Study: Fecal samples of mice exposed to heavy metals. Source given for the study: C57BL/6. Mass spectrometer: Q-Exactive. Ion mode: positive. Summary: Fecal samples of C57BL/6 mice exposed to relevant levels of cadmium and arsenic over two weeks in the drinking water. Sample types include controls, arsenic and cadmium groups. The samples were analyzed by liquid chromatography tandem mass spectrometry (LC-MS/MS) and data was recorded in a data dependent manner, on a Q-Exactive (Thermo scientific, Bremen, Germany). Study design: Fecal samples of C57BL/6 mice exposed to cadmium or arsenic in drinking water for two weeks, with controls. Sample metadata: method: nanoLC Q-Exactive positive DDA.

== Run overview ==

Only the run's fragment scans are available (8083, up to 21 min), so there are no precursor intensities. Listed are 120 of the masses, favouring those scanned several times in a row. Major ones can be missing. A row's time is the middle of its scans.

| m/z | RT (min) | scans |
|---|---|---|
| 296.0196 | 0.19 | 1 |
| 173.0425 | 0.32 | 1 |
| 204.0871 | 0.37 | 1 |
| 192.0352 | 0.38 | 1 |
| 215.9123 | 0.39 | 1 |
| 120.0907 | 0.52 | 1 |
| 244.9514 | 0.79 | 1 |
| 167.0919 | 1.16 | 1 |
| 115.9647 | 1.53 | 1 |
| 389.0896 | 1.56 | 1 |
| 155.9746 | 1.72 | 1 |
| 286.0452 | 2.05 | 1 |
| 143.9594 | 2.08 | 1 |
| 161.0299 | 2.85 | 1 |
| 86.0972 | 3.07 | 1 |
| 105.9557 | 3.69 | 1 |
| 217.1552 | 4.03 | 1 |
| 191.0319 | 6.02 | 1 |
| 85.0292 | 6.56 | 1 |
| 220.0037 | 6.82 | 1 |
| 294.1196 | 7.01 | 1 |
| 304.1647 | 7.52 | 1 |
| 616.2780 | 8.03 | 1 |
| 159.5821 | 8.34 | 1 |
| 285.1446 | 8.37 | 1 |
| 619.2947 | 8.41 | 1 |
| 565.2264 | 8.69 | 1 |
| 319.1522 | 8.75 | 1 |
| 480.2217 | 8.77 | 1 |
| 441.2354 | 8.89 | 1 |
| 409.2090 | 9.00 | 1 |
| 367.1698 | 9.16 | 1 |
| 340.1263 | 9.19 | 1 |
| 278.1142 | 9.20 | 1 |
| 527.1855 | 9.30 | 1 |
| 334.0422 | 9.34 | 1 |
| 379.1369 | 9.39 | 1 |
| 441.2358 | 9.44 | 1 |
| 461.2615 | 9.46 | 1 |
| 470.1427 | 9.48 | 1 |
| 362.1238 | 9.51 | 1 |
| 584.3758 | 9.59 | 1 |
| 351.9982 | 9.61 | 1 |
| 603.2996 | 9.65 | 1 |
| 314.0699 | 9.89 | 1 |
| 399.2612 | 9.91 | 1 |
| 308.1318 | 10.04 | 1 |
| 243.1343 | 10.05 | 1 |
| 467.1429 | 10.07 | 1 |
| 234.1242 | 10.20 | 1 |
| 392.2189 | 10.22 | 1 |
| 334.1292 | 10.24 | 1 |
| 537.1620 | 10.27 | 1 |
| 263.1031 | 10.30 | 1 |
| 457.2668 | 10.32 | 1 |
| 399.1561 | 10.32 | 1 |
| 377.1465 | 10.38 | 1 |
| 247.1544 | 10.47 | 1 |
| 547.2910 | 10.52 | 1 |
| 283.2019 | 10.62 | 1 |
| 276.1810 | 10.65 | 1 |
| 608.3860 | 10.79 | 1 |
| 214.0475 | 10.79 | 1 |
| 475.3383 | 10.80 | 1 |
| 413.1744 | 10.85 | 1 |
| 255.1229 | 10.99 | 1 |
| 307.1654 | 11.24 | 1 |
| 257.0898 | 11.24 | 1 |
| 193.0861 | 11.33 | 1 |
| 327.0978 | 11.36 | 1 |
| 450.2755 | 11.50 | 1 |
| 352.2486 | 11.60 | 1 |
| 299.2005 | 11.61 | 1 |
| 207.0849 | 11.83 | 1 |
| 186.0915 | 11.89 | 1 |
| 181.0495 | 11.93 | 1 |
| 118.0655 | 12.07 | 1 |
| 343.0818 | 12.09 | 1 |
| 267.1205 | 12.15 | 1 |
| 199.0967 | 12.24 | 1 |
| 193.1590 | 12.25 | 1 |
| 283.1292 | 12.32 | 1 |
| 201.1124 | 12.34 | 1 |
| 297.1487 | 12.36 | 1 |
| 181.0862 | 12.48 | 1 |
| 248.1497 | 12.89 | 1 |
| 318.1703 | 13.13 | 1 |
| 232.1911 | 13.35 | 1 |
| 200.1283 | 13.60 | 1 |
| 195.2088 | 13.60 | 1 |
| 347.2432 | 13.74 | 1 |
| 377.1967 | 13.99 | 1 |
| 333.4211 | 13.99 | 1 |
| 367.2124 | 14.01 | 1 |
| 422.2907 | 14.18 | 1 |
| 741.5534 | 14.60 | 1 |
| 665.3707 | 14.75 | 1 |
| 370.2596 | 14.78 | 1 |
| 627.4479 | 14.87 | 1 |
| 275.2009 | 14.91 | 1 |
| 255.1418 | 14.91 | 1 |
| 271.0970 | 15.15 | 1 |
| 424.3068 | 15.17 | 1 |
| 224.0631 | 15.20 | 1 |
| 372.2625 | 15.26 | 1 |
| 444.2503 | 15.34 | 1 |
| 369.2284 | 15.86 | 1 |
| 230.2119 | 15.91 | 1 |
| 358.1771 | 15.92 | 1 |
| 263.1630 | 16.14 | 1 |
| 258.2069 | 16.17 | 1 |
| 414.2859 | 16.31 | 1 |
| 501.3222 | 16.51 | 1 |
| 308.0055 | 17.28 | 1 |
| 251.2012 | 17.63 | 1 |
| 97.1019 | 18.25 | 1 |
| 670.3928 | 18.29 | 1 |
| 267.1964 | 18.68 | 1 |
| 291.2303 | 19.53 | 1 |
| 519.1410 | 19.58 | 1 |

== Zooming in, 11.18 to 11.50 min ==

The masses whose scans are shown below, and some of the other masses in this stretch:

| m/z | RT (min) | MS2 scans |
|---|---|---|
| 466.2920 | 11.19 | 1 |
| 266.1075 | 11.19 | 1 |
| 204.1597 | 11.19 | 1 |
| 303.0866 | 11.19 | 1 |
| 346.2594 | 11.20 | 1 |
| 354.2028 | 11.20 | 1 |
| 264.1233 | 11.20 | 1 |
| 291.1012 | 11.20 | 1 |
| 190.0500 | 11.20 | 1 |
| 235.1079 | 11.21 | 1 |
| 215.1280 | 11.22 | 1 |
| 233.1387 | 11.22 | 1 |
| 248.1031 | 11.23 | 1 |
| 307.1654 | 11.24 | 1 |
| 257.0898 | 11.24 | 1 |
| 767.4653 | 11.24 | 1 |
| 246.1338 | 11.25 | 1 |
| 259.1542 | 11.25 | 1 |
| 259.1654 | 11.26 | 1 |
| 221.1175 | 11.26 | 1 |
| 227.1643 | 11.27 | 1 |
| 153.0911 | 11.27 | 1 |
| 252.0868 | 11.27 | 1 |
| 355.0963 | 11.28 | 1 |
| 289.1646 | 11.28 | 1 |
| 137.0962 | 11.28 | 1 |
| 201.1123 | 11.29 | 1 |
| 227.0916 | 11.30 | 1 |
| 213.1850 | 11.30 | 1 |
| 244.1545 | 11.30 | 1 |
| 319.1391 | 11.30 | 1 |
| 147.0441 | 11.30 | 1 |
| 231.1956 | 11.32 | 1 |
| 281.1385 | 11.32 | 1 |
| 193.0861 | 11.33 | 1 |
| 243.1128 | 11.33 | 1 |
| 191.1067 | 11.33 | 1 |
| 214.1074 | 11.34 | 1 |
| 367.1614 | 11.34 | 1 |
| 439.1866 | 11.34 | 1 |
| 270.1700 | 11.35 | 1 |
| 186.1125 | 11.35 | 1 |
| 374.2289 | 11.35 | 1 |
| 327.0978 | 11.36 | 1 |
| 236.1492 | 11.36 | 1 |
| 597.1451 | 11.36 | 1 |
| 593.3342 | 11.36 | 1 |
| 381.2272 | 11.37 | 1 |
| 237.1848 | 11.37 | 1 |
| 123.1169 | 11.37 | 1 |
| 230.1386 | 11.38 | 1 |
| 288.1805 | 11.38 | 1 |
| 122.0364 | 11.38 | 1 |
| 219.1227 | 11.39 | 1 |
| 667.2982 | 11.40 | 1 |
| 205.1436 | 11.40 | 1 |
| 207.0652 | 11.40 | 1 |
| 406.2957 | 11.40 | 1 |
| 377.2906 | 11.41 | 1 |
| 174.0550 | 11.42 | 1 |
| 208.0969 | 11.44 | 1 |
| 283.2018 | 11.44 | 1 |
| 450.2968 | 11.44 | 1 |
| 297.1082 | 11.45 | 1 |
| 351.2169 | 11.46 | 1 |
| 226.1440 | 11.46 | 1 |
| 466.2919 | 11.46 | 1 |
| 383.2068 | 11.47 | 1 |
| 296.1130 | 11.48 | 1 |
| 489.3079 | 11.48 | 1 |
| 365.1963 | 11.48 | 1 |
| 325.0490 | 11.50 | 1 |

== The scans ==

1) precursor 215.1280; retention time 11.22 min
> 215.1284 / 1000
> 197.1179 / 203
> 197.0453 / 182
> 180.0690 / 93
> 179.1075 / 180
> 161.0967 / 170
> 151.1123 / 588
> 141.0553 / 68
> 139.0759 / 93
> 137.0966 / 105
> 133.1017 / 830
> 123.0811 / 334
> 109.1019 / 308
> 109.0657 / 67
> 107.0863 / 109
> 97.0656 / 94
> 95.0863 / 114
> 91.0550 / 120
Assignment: The ion is C11H19O4+. (p = 1.00).
Peak formulas, by exact mass: 91.0550 C7H7+; 95.0863 C7H11+ loss of C4H8O4; 97.0656 C6H9O+ loss of C5H10O3; 107.0863 C8H11+ loss of C3H8O4; 109.0657 C7H9O+ loss of C4H10O3; 109.1019 C8H13+ loss of C3H6O4; 123.0811 C8H11O+ loss of C3H8O3; 133.1017 C10H13+; 137.0966 C9H13O+ loss of C2H6O3; 139.0759 C8H11O2+ loss of C3H8O2; 141.0553 C7H9O3+ loss of C4H10O; 151.1123 C10H15O+ loss of CH2O2 + H2O; 161.0967 C11H13O+ loss of 3 H2O; 179.1075 C11H15O2+ loss of 2 H2O; 197.1179 C11H17O3+ loss of H2O; 215.1284 precursor

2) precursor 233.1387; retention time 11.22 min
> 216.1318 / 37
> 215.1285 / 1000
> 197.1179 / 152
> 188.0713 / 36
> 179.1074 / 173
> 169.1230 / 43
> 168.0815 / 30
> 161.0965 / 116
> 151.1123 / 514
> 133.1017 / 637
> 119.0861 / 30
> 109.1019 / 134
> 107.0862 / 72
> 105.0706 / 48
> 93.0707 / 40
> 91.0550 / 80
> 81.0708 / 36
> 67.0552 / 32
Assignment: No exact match. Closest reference: Hydroxysebacic acid, O=C(O)CCCCCCC(O)CC(=O)O ([M+H]+ 219.1227), shifted by +14.0157 (+CH2). Ion C11H21O5+, neutral C11H20O5. Suggests one more CH2 (methylated form or homolog). The link is tentative.
Peak formulas, by exact mass: 67.0552 C5H7+ loss of C6H14O5; 81.0708 C6H9+ loss of C5H12O5; 91.0550 C7H7+; 93.0707 C7H9+; 105.0706 C8H9+; 107.0862 C8H11+; 109.1019 C8H13+ loss of C3H8O5; 119.0861 C9H11+; 133.1017 C10H13+; 151.1123 C10H15O+; 161.0965 C11H13O+; 169.1230 C10H17O2+ loss of CH2O2 + H2O; 179.1074 C11H15O2+ loss of 3 H2O; 197.1179 C11H17O3+ loss of 2 H2O; 215.1285 C11H19O4+ loss of H2O

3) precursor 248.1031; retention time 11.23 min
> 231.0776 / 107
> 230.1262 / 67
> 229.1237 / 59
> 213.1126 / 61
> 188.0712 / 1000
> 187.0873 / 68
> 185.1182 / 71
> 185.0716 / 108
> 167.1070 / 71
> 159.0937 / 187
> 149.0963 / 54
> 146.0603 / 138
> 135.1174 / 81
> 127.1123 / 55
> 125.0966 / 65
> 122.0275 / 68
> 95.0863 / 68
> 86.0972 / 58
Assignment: Tentatively 2-(carbamoylamino)-3-(1H-indol-3-yl)propanoic acid, NC(=O)NC(Cc1c[nH]c2ccccc12)C(=O)O (C12H13N3O3, [M+H]+). (p = 0.52). Class: Carboxylic acids and derivatives.
Peak formulas, by exact mass: 95.0863 C7H11+ loss of C5H3N3O3; 146.0603 C9H8NO+ loss of C3H6N2O2; 149.0963 C10H13O+ loss of C2HN3O2; 185.0716 C11H9N2O+ loss of CH5NO2; 187.0873 C11H11N2O+ loss of CH3NO2; 188.0712 C11H10NO2+ loss of CH4N2O; 231.0776 C12H11N2O3+ loss of NH3
Chance of each structure for C12H13N3O3 [M+H]+: 2-(carbamoylamino)-3-(1H-indol-3-yl)propanoic acid, NC(=O)NC(Cc1c[nH]c2ccccc12)C(=O)O (0.52); none of these (0.48)

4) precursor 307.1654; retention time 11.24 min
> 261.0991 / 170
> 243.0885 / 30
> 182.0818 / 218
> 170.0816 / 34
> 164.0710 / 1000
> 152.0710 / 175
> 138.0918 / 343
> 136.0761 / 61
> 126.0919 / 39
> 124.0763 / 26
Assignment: The ion is C16H23N2O4+. (p = 0.99).
Peak formulas, by exact mass: 136.0761 C8H10NO+ loss of C8H13NO3; 138.0918 C8H12NO+ loss of C8H11NO3; 152.0710 C8H10NO2+ loss of C8H13NO2; 164.0710 C9H10NO2+ loss of C7H13NO2; 182.0818 C9H12NO3+ loss of C7H11NO

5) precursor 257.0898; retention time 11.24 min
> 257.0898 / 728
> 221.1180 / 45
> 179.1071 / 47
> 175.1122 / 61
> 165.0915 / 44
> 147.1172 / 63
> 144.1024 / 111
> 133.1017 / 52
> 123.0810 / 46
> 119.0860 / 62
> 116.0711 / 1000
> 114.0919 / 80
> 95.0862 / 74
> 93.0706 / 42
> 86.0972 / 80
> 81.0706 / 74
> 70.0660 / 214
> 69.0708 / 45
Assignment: Neutral losses: C2H8NO4P to 116.0711. By mass alone: 133.1017 C10H13+, 119.0860 C9H11+, 116.0711 C5H10NO2+, 114.0919 C6H12NO+, 95.0862 C7H11+, 86.0972 C5H12N+, 81.0706 C6H9+, 70.0660 C4H8N+. Commonly read as 70.0660 (proline immonium), though other structures fit. No confident formula. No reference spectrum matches.

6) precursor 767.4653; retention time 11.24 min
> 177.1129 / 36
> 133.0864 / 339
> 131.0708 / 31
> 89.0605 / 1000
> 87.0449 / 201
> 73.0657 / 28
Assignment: [M+H]+ of C34H70O18, probably HO-PEG17-OH, OCCOCCOCCOCCOCCOCCOCCOCCOCCOCCOCCOCCOCCOCCOCCOCCOCCO. (p = 0.80). Class: Organooxygen compounds.
Peak formulas, by exact mass: 87.0449 C4H7O2+; 89.0605 C4H9O2+ (piece *CCOCCO); 133.0864 C6H13O3+ (piece *CCOCCOCCO)
Chance of each structure for C34H70O18 [M+H]+: HO-PEG17-OH, OCCOCCOCCOCCOCCOCCOCCOCCOCCOCCOCCOCCOCCOCCOCCOCCOCCO (0.80); none of these (0.20)

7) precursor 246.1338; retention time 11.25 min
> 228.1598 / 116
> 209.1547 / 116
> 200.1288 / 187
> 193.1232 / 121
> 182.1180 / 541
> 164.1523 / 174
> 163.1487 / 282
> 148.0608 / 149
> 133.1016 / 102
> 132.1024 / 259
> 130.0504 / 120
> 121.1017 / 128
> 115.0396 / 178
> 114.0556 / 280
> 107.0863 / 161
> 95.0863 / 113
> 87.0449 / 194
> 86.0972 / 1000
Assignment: C11H20NO5+; most likely C11H19NO5 as [M+H]+. No structure assigned. (p = 0.91). Class: Carboxylic acids and derivatives.
Peak formulas, by exact mass: 86.0972 C5H12N+ loss of C6H8O5; 87.0449 C4H7O2+ loss of C7H13NO3; 95.0863 C7H11+ loss of C4H9NO5; 107.0863 C8H11+ loss of C3H9NO5; 114.0556 C5H8NO2+ loss of C6H12O3; 115.0396 C5H7O3+ loss of C6H13NO2; 121.1017 C9H13+ loss of C2H7NO5; 130.0504 C5H8NO3+ loss of C6H12O2; 132.1024 C6H14NO2+ loss of C5H6O3; 133.1016 C10H13+; 148.0608 C5H10NO4+ loss of C6H10O; 182.1180 C10H16NO2+ loss of CH2O2 + H2O; 200.1288 C10H18NO3+ loss of CH2O2

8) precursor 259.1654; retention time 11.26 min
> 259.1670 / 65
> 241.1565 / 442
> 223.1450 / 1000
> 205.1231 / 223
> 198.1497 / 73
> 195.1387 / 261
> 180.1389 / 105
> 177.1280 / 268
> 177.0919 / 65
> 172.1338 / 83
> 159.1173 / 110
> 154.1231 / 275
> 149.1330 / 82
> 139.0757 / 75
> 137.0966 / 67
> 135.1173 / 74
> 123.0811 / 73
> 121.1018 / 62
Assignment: C12H23N2O4+; most likely C12H22N2O4 as [M+H]+. No structure assigned. (p = 0.84). Class: Fatty Acyls.
Peak formulas, by exact mass: 121.1018 C9H13+ loss of C3H10N2O4; 123.0811 C8H11O+ loss of C4H12N2O3; 135.1173 C10H15+ loss of C2H8N2O4; 137.0966 C9H13O+ loss of C3H10N2O3; 139.0757 C8H11O2+ loss of C4H12N2O2; 149.1330 C11H17+ loss of CH6N2O4; 154.1231 C9H16NO+ loss of C3H7NO3; 172.1338 C9H18NO2+ loss of C3H5NO2; 177.0919 C11H13O2+; 180.1389 C11H18NO+ loss of CH5NO3; 198.1497 C11H20NO2+ loss of CH3NO2; 223.1450 C12H19N2O2+ loss of 2 H2O; 241.1565 C12H21N2O3+ loss of H2O; 259.1670 precursor

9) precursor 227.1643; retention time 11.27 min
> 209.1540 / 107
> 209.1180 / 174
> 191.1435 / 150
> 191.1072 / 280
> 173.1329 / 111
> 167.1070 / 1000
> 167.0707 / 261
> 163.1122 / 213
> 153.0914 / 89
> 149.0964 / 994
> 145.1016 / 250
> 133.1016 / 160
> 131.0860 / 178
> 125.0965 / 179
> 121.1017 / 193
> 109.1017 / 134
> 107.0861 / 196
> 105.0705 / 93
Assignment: C13H23O3+; most likely C13H22O3 as [M+H]+. No structure assigned. (p = 0.95).
Peak formulas, by exact mass: 105.0705 C8H9+; 107.0861 C8H11+ loss of C5H12O3; 109.1017 C8H13+ loss of C5H10O3; 121.1017 C9H13+ loss of C4H10O3; 125.0965 C8H13O+ loss of C5H10O2; 131.0860 C10H11+; 133.1016 C10H13+; 145.1016 C11H13+; 149.0964 C10H13O+; 153.0914 C9H13O2+ loss of C4H10O; 163.1122 C11H15O+; 167.1070 C10H15O2+ loss of C3H8O; 173.1329 C13H17+ loss of 3 H2O; 191.1435 C13H19O+ loss of 2 H2O; 209.1540 C13H21O2+ loss of H2O

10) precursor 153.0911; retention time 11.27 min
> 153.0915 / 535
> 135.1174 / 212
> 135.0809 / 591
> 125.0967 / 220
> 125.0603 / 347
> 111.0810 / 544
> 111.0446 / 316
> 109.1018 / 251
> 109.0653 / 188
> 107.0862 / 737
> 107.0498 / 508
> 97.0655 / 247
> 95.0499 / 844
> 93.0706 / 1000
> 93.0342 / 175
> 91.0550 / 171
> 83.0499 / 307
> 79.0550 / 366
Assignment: The ion is C9H13O2+. (p = 1.00).
Peak formulas, by exact mass: 79.0550 C6H7+ loss of C3H6O2; 83.0499 C5H7O+ loss of C4H6O; 91.0550 C7H7+ loss of C2H6O2; 93.0342 C6H5O+ loss of C3H8O; 93.0706 C7H9+ loss of C2H4O2; 95.0499 C6H7O+ loss of C3H6O; 97.0655 C6H9O+ loss of C3H4O; 107.0498 C7H7O+ loss of C2H6O; 107.0862 C8H11+ loss of CH2O2; 109.0653 C7H9O+ loss of C2H4O; 109.1018 C8H13+ loss of CO2; 111.0446 C6H7O2+ loss of C3H6; 111.0810 C7H11O+ loss of C2H2O; 125.0603 C7H9O2+ loss of C2H4; 125.0967 C8H13O+ loss of CO; 135.0809 C9H11O+ loss of H2O; 153.0915 precursor

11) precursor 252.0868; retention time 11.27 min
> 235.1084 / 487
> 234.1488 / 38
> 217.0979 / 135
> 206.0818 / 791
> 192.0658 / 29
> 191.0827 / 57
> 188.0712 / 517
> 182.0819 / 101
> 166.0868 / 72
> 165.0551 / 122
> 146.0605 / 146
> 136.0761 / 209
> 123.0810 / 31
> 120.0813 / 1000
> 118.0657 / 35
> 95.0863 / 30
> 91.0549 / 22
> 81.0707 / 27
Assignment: [M+H]+ of C12H13NO5, probably n-carboxyacetyl-d-phenylalanine, O=C(O)CC(=O)NC(Cc1ccccc1)C(=O)O. (p = 0.72). Class: Carboxylic acids and derivatives.
Peak formulas, by exact mass: 120.0813 C8H10N+ phenylalanine immonium; 136.0761 C8H10NO+ loss of C4H4O4; 146.0605 C9H8NO+ loss of C3H6O4; 165.0551 C9H9O3+ loss of C3H5NO2; 166.0868 C9H12NO2+ (piece *NC(Cc1ccccc1)C(=O)O); 182.0819 C9H12NO3+ loss of C3H2O2; 188.0712 C11H10NO2+ loss of CH2O2 + H2O; 206.0818 C11H12NO3+ loss of CH2O2
Chance of each structure for C12H13NO5 [M+H]+: n-carboxyacetyl-d-phenylalanine, O=C(O)CC(=O)NC(Cc1ccccc1)C(=O)O (0.72); none of these (0.28)

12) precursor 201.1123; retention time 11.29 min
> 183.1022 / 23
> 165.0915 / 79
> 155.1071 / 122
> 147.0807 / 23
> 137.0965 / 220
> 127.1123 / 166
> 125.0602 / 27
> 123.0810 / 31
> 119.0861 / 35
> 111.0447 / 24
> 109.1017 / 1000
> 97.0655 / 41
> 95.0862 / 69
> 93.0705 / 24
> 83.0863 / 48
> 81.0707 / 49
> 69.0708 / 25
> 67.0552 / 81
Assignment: The ion is C10H17O4+. (p = 1.00).
Peak formulas, by exact mass: 67.0552 C5H7+ loss of C5H10O4; 81.0707 C6H9+ loss of C4H8O4; 83.0863 C6H11+ loss of C4H6O4; 95.0862 C7H11+ loss of C3H6O4; 97.0655 C6H9O+ loss of C4H8O3; 109.1017 C8H13+ loss of C2H4O4; 127.1123 C8H15O+ loss of C2H2O3; 137.0965 C9H13O+ loss of CH2O2 + H2O; 155.1071 C9H15O2+ loss of CH2O2; 165.0915 C10H13O2+ loss of 2 H2O
Chance of each structure for C10H16O4 [M+H]+: Camphoric acid, CC1(C(=O)O)CCC(C(=O)O)C1(C)C (0.47); alpha-Carboxy-delta-nonalactone, CCCCC1CCC(C(=O)O)C(=O)O1 (0.03); none of these (0.50)

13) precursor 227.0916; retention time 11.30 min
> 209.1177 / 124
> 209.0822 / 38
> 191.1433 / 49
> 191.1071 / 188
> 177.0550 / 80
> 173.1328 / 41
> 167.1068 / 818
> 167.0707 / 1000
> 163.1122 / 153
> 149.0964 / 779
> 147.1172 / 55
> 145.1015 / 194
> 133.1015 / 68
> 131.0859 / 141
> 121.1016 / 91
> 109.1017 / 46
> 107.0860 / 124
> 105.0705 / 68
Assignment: C11H15O5+; most likely C11H14O5 as [M+H]+. No structure assigned. (p = 0.93).
Peak formulas, by exact mass: 105.0705 C8H9+ loss of C3H6O5; 107.0860 C8H11+ loss of C3H4O5; 109.1017 C8H13+ loss of C3H2O5; 121.1016 C9H13+ loss of C2H2O5; 131.0859 C10H11+ loss of CH4O5; 149.0964 C10H13O+ loss of CH2O4; 167.0707 C9H11O3+ loss of C2H4O2; 177.0550 C10H9O3+

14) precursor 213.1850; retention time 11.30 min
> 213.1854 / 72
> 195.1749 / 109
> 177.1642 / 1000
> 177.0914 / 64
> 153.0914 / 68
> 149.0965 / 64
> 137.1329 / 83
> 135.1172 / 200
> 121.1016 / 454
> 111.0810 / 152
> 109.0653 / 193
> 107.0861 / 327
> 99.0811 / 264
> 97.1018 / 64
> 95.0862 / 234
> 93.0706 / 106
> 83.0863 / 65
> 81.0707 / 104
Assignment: C13H25O2+; most likely C13H24O2 as [M+H]+. No structure assigned. (p = 0.87).
Peak formulas, by exact mass: 81.0707 C6H9+ loss of C7H16O2; 83.0863 C6H11+ loss of C7H14O2; 93.0706 C7H9+; 95.0862 C7H11+ loss of C6H14O2; 97.1018 C7H13+ loss of C6H12O2; 99.0811 C6H11O+ loss of C7H14O; 107.0861 C8H11+; 109.0653 C7H9O+; 111.0810 C7H11O+ loss of C6H14O; 135.1172 C10H15+; 137.1329 C10H17+ loss of C3H8O2; 177.1642 C13H21+ loss of 2 H2O; 195.1749 C13H23O+ loss of H2O; 213.1854 precursor

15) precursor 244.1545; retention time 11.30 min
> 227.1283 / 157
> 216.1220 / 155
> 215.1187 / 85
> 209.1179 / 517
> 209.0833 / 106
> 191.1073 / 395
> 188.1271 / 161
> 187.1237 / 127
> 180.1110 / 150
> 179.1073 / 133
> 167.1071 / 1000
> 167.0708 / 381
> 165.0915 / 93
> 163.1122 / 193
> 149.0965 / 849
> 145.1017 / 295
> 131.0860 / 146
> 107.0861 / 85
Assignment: The ion is C12H22NO4+. (p = 1.00).
Peak formulas, by exact mass: 107.0861 C8H11+ loss of C4H11NO4; 131.0860 C10H11+; 145.1017 C11H13+; 149.0965 C10H13O+; 163.1122 C11H15O+; 165.0915 C10H13O2+; 167.0708 C9H11O3+; 167.1071 C10H15O2+ loss of C2H7NO2; 179.1073 C11H15O2+; 191.1073 C12H15O2+ loss of 2 H2O + NH3; 209.1179 C12H17O3+ loss of H2O + NH3; 227.1283 C12H19O4+ loss of NH3

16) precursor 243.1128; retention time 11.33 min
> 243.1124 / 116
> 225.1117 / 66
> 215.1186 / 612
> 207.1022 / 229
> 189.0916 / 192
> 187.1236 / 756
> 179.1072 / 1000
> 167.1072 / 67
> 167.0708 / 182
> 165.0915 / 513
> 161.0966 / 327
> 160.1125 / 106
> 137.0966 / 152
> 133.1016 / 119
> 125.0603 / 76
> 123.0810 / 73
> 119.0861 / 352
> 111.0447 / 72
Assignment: Tentative composition C14H15N2O2+. This scan alone may not settle the call. (p = 0.53).
Peak formulas, by exact mass: 111.0447 C6H7O2+ loss of C8H8N2; 119.0861 C9H11+ loss of C5H4N2O2; 123.0810 C8H11O+ loss of C6H4N2O; 125.0603 C7H9O2+ loss of C7H6N2; 133.1016 C10H13+ loss of C4H2N2O2; 160.1125 C11H14N+ loss of C3HNO2; 161.0966 C11H13O+ loss of C3H2N2O; 165.0915 C10H13O2+ loss of C4H2N2; 187.1236 C12H15N2+ loss of C2O2; 189.0916 C12H13O2+ loss of C2H2N2; 215.1186 C13H15N2O+ loss of CO; 243.1124 precursor

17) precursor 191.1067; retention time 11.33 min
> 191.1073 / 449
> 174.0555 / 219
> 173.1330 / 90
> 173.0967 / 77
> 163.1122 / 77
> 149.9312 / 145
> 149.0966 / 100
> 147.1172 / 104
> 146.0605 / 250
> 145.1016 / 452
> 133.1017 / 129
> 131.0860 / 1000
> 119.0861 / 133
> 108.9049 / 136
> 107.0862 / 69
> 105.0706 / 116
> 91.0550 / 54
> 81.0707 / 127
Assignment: The ion is C12H15O2+. (p = 0.99).
Peak formulas, by exact mass: 81.0707 C6H9+ loss of C6H6O2; 91.0550 C7H7+ loss of C5H8O2; 105.0706 C8H9+ loss of C4H6O2; 107.0862 C8H11+ loss of C4H4O2; 119.0861 C9H11+ loss of C3H4O2; 131.0860 C10H11+ loss of C2H4O2; 133.1017 C10H13+ loss of C2H2O2; 145.1016 C11H13+ loss of CH2O2; 147.1172 C11H15+ loss of CO2; 149.0966 C10H13O+ loss of C2H2O; 163.1122 C11H15O+ loss of CO; 173.0967 C12H13O+ loss of H2O; 191.1073 precursor

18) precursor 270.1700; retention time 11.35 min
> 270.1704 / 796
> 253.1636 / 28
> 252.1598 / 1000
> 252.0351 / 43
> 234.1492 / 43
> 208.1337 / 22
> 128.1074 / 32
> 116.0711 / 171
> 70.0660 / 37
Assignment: The ion is C14H24NO4+. (p = 1.00).
Peak formulas, by exact mass: 116.0711 C5H10NO2+ loss of C9H14O2; 234.1492 C14H20NO2+ loss of 2 H2O; 252.1598 C14H22NO3+ loss of H2O; 270.1704 precursor

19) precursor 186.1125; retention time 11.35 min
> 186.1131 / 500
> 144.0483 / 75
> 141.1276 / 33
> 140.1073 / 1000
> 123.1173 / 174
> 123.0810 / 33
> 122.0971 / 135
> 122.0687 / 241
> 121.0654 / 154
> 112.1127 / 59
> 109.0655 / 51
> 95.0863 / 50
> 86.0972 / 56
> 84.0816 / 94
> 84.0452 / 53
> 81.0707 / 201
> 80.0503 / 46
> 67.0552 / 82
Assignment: The ion is C9H16NO3+. (p = 0.99).
Peak formulas, by exact mass: 67.0552 C5H7+ loss of C4H9NO3; 80.0503 C5H6N+ loss of C4H10O3; 81.0707 C6H9+ loss of C3H7NO3; 84.0452 C4H6NO+ loss of C5H10O2; 84.0816 C5H10N+ loss of C4H6O3; 86.0972 C5H12N+ loss of C4H4O3; 95.0863 C7H11+ loss of C2H5NO3; 109.0655 C7H9O+ loss of C2H7NO2; 112.1127 C7H14N+ loss of C2H2O3; 121.0654 C8H9O+; 122.0971 C8H12N+ loss of CH2O2 + H2O; 140.1073 C8H14NO+ loss of CH2O2; 186.1131 precursor

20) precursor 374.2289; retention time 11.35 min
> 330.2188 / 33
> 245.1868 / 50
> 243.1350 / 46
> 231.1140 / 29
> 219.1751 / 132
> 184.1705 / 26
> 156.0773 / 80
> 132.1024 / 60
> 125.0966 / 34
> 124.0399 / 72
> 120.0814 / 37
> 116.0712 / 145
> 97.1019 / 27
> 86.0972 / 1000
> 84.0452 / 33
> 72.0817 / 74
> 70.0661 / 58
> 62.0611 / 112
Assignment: Tentative composition C17H32N3O6+. (p = 0.57).
Peak formulas, by exact mass: 62.0611 C2H8NO+; 70.0661 C4H8N+; 72.0817 C4H10N+; 86.0972 C5H12N+; 116.0712 C5H10NO2+; 124.0399 C6H6NO2+; 132.1024 C6H14NO2+; 156.0773 C6H10N3O2+; 219.1751 C15H23O+ loss of C2H9N3O5; 243.1350 C11H19N2O4+ loss of C6H13NO2; 245.1868 C12H25N2O3+ loss of C5H7NO3
Chance of each structure for C17H31N3O6 [M+H]+: Leu-Glu-Ile, CCC(C)C(NC(=O)C(CCC(=O)O)NC(=O)C(N)CC(C)C)C(=O)O (0.09); Leu-Ile-Glu, CCC(C)C(NC(=O)C(N)CC(C)C)C(=O)NC(CCC(=O)O)C(=O)O (0.06); Ile-Ile-Glu, CCC(C)C(N)C(=O)NC(C(=O)NC(CCC(=O)O)C(=O)O)C(C)CC (0.06); Leu-Leu-Glu, CC(C)CC(N)C(=O)NC(CC(C)C)C(=O)NC(CCC(=O)O)C(=O)O (0.06); Leu-Glu-Leu, CC(C)CC(N)C(=O)NC(CCC(=O)O)C(=O)NC(CC(C)C)C(=O)O (0.03); none of these (0.70)

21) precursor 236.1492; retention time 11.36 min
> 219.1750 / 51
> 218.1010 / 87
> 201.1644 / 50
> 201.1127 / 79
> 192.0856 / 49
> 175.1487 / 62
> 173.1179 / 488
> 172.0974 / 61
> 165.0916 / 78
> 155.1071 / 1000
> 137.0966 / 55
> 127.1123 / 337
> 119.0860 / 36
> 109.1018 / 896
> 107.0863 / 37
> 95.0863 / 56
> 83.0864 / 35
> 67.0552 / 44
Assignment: Tentatively 2-Hydroxydecanedioic acid, O=C(O)CCCCCCCC(O)C(=O)O (C10H18O5, [M+NH4]+). (p = 0.51).
Peak formulas, by exact mass: 67.0552 C5H7+; 95.0863 C7H11+; 109.1018 C8H13+; 127.1123 C8H15O+ loss of C2H7NO4; 137.0966 C9H13O+; 155.1071 C9H15O2+; 165.0916 C10H13O2+; 172.0974 C8H14NO3+; 173.1179 C9H17O3+ loss of CH5NO2; 201.1127 C10H17O4+ loss of H2O + NH3
Chance of each structure for C10H18O5 [M+NH4]+: 2-Hydroxydecanedioic acid, O=C(O)CCCCCCCC(O)C(=O)O (0.51); none of these (0.49)

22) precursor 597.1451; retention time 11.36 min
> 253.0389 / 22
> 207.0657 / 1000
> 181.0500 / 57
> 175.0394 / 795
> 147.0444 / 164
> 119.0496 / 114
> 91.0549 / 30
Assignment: Tentative composition C26H29O16+. (p = 0.79). Class: Organooxygen compounds.
Peak formulas, by exact mass: 119.0496 C8H7O+; 147.0444 C9H7O2+; 175.0394 C10H7O3+; 181.0500 C9H9O4+; 207.0657 C11H11O4+

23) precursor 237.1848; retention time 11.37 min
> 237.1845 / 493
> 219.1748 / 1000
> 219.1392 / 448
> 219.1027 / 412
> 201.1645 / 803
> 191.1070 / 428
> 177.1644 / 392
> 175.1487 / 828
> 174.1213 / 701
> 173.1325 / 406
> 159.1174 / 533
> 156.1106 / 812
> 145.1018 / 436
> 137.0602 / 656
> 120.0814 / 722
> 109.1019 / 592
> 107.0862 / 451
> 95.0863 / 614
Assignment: Neutral losses: H2O to 219.1748, 2 H2O to 201.1645, C2H4O2 to 177.1644. By mass alone: 109.1019 C8H13+, 107.0862 C8H11+, 95.0863 C7H11+. No confident formula. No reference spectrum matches.

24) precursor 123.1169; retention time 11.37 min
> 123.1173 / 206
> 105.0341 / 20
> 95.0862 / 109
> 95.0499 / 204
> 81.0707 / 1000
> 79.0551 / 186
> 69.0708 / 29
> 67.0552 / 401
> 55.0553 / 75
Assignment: The ion is C9H15+. May be an in-source fragment. (p = 1.00).
Peak formulas, by exact mass: 55.0553 C4H7+ loss of C5H8; 67.0552 C5H7+ loss of C4H8; 79.0551 C6H7+ loss of C3H8; 81.0707 C6H9+ loss of C3H6; 95.0862 C7H11+ loss of C2H4; 123.1173 precursor

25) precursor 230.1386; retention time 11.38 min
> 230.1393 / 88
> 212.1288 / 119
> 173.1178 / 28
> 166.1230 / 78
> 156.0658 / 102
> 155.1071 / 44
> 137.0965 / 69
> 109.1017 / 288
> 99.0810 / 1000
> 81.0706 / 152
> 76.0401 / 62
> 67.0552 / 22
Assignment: The ion is C11H20NO4+. (p = 1.00). Class: Carboxylic acids and derivatives.
Peak formulas, by exact mass: 76.0401 C2H6NO2+ loss of C9H14O2; 81.0706 C6H9+ loss of C5H11NO4; 99.0810 C6H11O+ loss of C5H9NO3; 109.1017 C8H13+ loss of C3H7NO4; 137.0965 C9H13O+ loss of C2H7NO3; 155.1071 C9H15O2+ loss of C2H5NO2; 156.0658 C7H10NO3+ loss of C4H10O; 166.1230 C10H16NO+ loss of CH2O2 + H2O; 212.1288 C11H18NO3+ loss of H2O; 230.1393 precursor

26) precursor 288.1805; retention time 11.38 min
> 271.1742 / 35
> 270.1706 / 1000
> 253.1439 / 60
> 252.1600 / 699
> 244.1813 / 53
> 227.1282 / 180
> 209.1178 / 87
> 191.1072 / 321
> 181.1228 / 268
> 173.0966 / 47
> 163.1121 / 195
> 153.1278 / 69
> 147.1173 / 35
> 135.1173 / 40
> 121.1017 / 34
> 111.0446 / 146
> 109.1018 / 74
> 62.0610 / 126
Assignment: C14H26NO5+; most likely C14H25NO5 as [M+H]+. No structure assigned. (p = 0.97).
Peak formulas, by exact mass: 62.0610 C2H8NO+; 109.1018 C8H13+ loss of C6H13NO5; 111.0446 C6H7O2+ loss of C8H19NO3; 135.1173 C10H15+ loss of C4H11NO5; 153.1278 C10H17O+ loss of C4H9NO4; 163.1121 C11H15O+; 173.0966 C12H13O+; 181.1228 C11H17O2+ loss of C3H9NO3; 191.1072 C12H15O2+; 209.1178 C12H17O3+; 227.1282 C12H19O4+ loss of C2H7NO; 252.1600 C14H22NO3+ loss of 2 H2O; 253.1439 C14H21O4+ loss of H2O + NH3; 270.1706 C14H24NO4+ loss of H2O
Chance of each structure for C14H25NO5 [M+H]+: O=C(O)CCCCCCCC(=O)CCC(=O)NCCO (0.31); none of these (0.69)

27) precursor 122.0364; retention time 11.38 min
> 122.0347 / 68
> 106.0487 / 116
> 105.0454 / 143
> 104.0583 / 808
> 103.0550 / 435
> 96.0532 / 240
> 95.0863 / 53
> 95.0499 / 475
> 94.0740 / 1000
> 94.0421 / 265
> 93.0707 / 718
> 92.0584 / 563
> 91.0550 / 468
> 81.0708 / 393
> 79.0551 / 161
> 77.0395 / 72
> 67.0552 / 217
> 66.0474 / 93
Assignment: Neutral losses: CO to 94.0421. By mass alone: 77.0395 C6H5+, 67.0552 C5H7+. No confident formula. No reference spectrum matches.

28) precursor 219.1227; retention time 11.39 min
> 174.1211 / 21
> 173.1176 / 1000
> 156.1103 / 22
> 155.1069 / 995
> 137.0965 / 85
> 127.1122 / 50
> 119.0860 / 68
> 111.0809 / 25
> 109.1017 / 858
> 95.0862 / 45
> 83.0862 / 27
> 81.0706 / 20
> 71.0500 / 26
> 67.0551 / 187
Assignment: Comes out with scan 21, and together they fit one molecule, C10H18O5, as [M+NH4]+ there and [M+H]+ here. So this ion is probably C10H19O5+.
Peak formulas, by exact mass: 67.0551 C5H7+ loss of C5H12O5; 95.0862 C7H11+ loss of C3H8O5; 109.1017 C8H13+ loss of C2H6O5; 119.0860 C9H11+; 127.1122 C8H15O+ loss of C2H4O4; 137.0965 C9H13O+; 155.1069 C9H15O2+ loss of CH2O2 + H2O; 173.1176 C9H17O3+ loss of CH2O2
Chance of each structure for C10H18O5 [M+H]+: 2-Hydroxydecanedioic acid, O=C(O)CCCCCCCC(O)C(=O)O (0.44); none of these (0.56)

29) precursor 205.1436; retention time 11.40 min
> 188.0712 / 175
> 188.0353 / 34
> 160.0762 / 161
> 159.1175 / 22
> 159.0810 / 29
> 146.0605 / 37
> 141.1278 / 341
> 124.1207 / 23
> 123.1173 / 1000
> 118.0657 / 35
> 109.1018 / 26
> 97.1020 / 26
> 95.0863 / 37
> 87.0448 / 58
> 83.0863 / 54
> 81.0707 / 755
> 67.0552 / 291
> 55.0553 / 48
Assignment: C10H21O4+; most likely C10H20O4 as [M+H]+. No structure assigned. (p = 0.99).
Peak formulas, by exact mass: 55.0553 C4H7+ loss of C6H14O4; 67.0552 C5H7+; 81.0707 C6H9+; 83.0863 C6H11+ loss of C4H10O4; 87.0448 C4H7O2+ loss of C6H14O2; 123.1173 C9H15+; 141.1278 C9H17O+ loss of CH2O2 + H2O
Chance of each structure for C10H20O4 [M+H]+: 2,10-dihydroxydecanoic acid, O=C(O)C(O)CCCCCCCCO (0.16); none of these (0.84)

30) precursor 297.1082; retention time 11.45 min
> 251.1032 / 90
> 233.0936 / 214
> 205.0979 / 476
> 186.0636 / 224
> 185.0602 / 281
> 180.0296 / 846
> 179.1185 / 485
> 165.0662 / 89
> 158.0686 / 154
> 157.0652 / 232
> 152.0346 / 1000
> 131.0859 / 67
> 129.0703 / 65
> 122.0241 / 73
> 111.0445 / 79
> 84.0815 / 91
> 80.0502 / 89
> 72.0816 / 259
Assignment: C13H17N2O6+; most likely C13H16N2O6 as [M+H]+. No structure assigned. (p = 0.95). Class: Carboxylic acids and derivatives.
Peak formulas, by exact mass: 72.0816 C4H10N+; 80.0502 C5H6N+; 84.0815 C5H10N+; 111.0445 C6H7O2+ loss of C7H10N2O4; 122.0241 C6H4NO2+ loss of C7H13NO4; 129.0703 C10H9+ loss of C3H8N2O6; 131.0859 C10H11+ loss of C3H6N2O6; 152.0346 C7H6NO3+ loss of C6H11NO3; 157.0652 C11H9O+ loss of C2H8N2O5; 165.0662 C8H9N2O2+ loss of C5H8O4; 179.1185 C10H15N2O+ loss of C3H2O5; 180.0296 C8H6NO4+ loss of C5H11NO2; 185.0602 C12H9O2+; 186.0636 C7H10N2O4+•; 205.0979 C11H13N2O2+ loss of C2H4O4; 233.0936 C12H13N2O3+ loss of CH2O2 + H2O; 251.1032 C12H15N2O4+ loss of CH2O2

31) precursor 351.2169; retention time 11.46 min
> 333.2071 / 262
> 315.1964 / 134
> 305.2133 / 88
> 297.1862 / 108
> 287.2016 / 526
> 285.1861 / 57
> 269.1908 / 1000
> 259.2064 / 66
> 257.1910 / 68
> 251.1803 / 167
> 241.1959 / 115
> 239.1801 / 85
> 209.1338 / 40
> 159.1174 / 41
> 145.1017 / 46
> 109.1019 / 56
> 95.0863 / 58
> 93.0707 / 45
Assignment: Level 3: related to the [M+H]+ ion of 7beta,18-Dihydroxykaurenolide, C=C1CC23CC1CCC2C1(C)CCCC2(CO)C(=O)OC(C21)C3O, with +H2O (+18.0106 Da). Ion formula C20H31O5+. Treat the relationship as a lead only.
Peak formulas, by exact mass: 93.0707 C7H9+; 95.0863 C7H11+; 145.1017 C11H13+; 159.1174 C12H15+ loss of C8H16O5; 241.1959 C18H25+ loss of C2H6O5; 251.1803 C19H23+; 259.2064 C18H27O+ loss of C2H4O4; 269.1908 C19H25O+; 287.2016 C19H27O2+ loss of CH2O2 + H2O; 305.2133 C19H29O3+ loss of CH2O2; 315.1964 C20H27O3+ loss of 2 H2O; 333.2071 C20H29O4+ loss of H2O

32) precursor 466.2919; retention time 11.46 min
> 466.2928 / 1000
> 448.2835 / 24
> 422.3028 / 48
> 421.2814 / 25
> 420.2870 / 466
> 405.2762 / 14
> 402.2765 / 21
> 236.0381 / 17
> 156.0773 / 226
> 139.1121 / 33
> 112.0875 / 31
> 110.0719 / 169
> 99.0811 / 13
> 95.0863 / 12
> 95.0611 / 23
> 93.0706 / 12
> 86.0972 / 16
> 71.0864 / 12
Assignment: Level 4: C24H39N3O6 | [M+H]+.
Peak formulas, by exact mass: 95.0611 C5H7N2+; 110.0719 C5H8N3+; 112.0875 C5H10N3+; 139.1121 C9H15O+; 156.0773 C6H10N3O2+; 402.2765 C23H36N3O3+ loss of CH2O2 + H2O; 420.2870 C23H38N3O4+ loss of CH2O2; 422.3028 C23H40N3O4+ loss of CO2; 448.2835 C24H38N3O5+ loss of H2O; 466.2928 precursor

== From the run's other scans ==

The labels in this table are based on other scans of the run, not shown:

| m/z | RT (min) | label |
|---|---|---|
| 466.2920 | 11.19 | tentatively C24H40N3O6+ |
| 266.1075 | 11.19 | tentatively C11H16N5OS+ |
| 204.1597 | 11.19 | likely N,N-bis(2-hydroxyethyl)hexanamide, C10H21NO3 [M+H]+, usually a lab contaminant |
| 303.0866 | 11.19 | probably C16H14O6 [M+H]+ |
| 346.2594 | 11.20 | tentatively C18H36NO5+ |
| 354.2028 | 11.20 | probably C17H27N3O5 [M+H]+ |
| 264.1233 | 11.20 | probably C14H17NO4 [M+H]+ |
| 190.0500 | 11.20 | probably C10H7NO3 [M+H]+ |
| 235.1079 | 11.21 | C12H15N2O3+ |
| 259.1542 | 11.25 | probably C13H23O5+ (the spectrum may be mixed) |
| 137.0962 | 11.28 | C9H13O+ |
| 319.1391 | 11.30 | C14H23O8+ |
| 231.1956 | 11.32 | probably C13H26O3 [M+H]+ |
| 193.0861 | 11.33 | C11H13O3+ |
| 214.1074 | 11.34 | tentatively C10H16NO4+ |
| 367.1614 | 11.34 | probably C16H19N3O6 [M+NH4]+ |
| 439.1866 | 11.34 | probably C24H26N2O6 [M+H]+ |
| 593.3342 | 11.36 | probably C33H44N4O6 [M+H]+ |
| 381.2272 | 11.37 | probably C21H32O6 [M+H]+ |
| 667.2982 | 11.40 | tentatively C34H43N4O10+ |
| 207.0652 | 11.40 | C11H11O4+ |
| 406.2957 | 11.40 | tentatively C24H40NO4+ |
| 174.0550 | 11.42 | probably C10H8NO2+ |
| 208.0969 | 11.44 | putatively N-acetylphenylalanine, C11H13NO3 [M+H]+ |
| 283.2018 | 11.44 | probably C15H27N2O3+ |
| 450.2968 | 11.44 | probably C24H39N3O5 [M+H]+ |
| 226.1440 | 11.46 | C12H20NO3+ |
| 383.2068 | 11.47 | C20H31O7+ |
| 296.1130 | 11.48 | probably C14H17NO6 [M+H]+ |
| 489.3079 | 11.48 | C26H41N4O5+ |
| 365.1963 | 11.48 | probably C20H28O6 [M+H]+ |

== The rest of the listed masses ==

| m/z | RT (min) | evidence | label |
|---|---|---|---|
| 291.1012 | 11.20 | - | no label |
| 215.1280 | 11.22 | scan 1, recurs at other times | C11H19O4+ (perhaps background, or a peak's tail) |
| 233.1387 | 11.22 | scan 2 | probably C11H20O5 [M+H]+ |
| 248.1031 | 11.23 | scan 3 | tentatively 2-(carbamoylamino)-3-(1H-indol-3-yl)propanoic acid, C12H13N3O3 [M+H]+ |
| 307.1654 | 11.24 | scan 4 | C16H23N2O4+ |
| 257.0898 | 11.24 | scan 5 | no label |
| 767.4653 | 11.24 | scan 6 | likely HO-PEG17-OH, C34H70O18 [M+H]+, usually a lab contaminant |
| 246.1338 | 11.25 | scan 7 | probably C11H19NO5 [M+H]+ |
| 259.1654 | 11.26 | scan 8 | probably C12H22N2O4 [M+H]+ |
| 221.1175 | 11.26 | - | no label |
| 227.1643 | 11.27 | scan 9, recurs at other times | probably C13H22O3 [M+H]+ (perhaps background, or a peak's tail) |
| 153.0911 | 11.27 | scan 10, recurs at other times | C9H13O2+ (perhaps background, or a peak's tail) |
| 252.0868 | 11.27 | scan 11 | likely n-carboxyacetyl-d-phenylalanine, C12H13NO5 [M+H]+ |
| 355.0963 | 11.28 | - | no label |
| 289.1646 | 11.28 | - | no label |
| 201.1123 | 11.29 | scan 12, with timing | probably [M+H-H2O]+ of the molecule that gives 236.1492 (tentatively 2-Hydroxydecanedioic acid) |
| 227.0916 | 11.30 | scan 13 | probably C11H14O5 [M+H]+ |
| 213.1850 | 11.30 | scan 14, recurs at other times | probably C13H24O2 [M+H]+ (perhaps background, or a peak's tail) |
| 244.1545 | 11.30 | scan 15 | C12H22NO4+ |
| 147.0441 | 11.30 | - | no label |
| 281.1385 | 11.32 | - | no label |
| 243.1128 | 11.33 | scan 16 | tentatively C14H15N2O2+ |
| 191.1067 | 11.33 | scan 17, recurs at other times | C12H15O2+ (perhaps background, or a peak's tail) |
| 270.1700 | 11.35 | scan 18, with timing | probably [M+H-H2O]+ of the molecule that gives 288.1805 (C14H25NO5) |
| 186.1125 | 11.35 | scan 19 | C9H16NO3+ |
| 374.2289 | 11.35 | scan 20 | tentatively C17H32N3O6+ |
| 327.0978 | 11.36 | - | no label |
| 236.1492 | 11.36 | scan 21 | tentatively 2-Hydroxydecanedioic acid, C10H18O5 [M+NH4]+ |
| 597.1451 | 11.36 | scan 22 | tentatively C26H29O16+ |
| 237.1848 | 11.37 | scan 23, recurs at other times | no label (perhaps background, or a peak's tail) |
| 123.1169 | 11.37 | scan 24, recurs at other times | C9H15+ (perhaps background, or a peak's tail) |
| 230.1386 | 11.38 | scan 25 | C11H20NO4+ |
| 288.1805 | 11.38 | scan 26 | probably C14H25NO5 [M+H]+ |
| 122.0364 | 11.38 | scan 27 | no label |
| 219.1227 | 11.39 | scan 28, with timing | probably [M+H]+ of the molecule that gives 236.1492 (tentatively 2-Hydroxydecanedioic acid) |
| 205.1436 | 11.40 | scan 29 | probably C10H20O4 [M+H]+ |
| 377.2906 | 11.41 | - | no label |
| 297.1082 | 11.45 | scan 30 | probably C13H16N2O6 [M+H]+ |
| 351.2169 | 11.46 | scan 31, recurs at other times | C20H31O5+ (perhaps background, or a peak's tail) |
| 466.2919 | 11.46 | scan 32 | probably C24H39N3O6 [M+H]+ |
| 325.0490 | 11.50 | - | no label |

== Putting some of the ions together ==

- At 11.36 min, 3 masses probably come from one molecule, tentatively 2-Hydroxydecanedioic acid (C10H18O5): 236.1492 [M+NH4]+, 219.1227 [M+H]+ and 201.1123 [M+H-H2O]+.
- At 11.38 min, 2 masses probably come from one molecule, C14H25NO5: 288.1805 [M+H]+ and 270.1700 [M+H-H2O]+.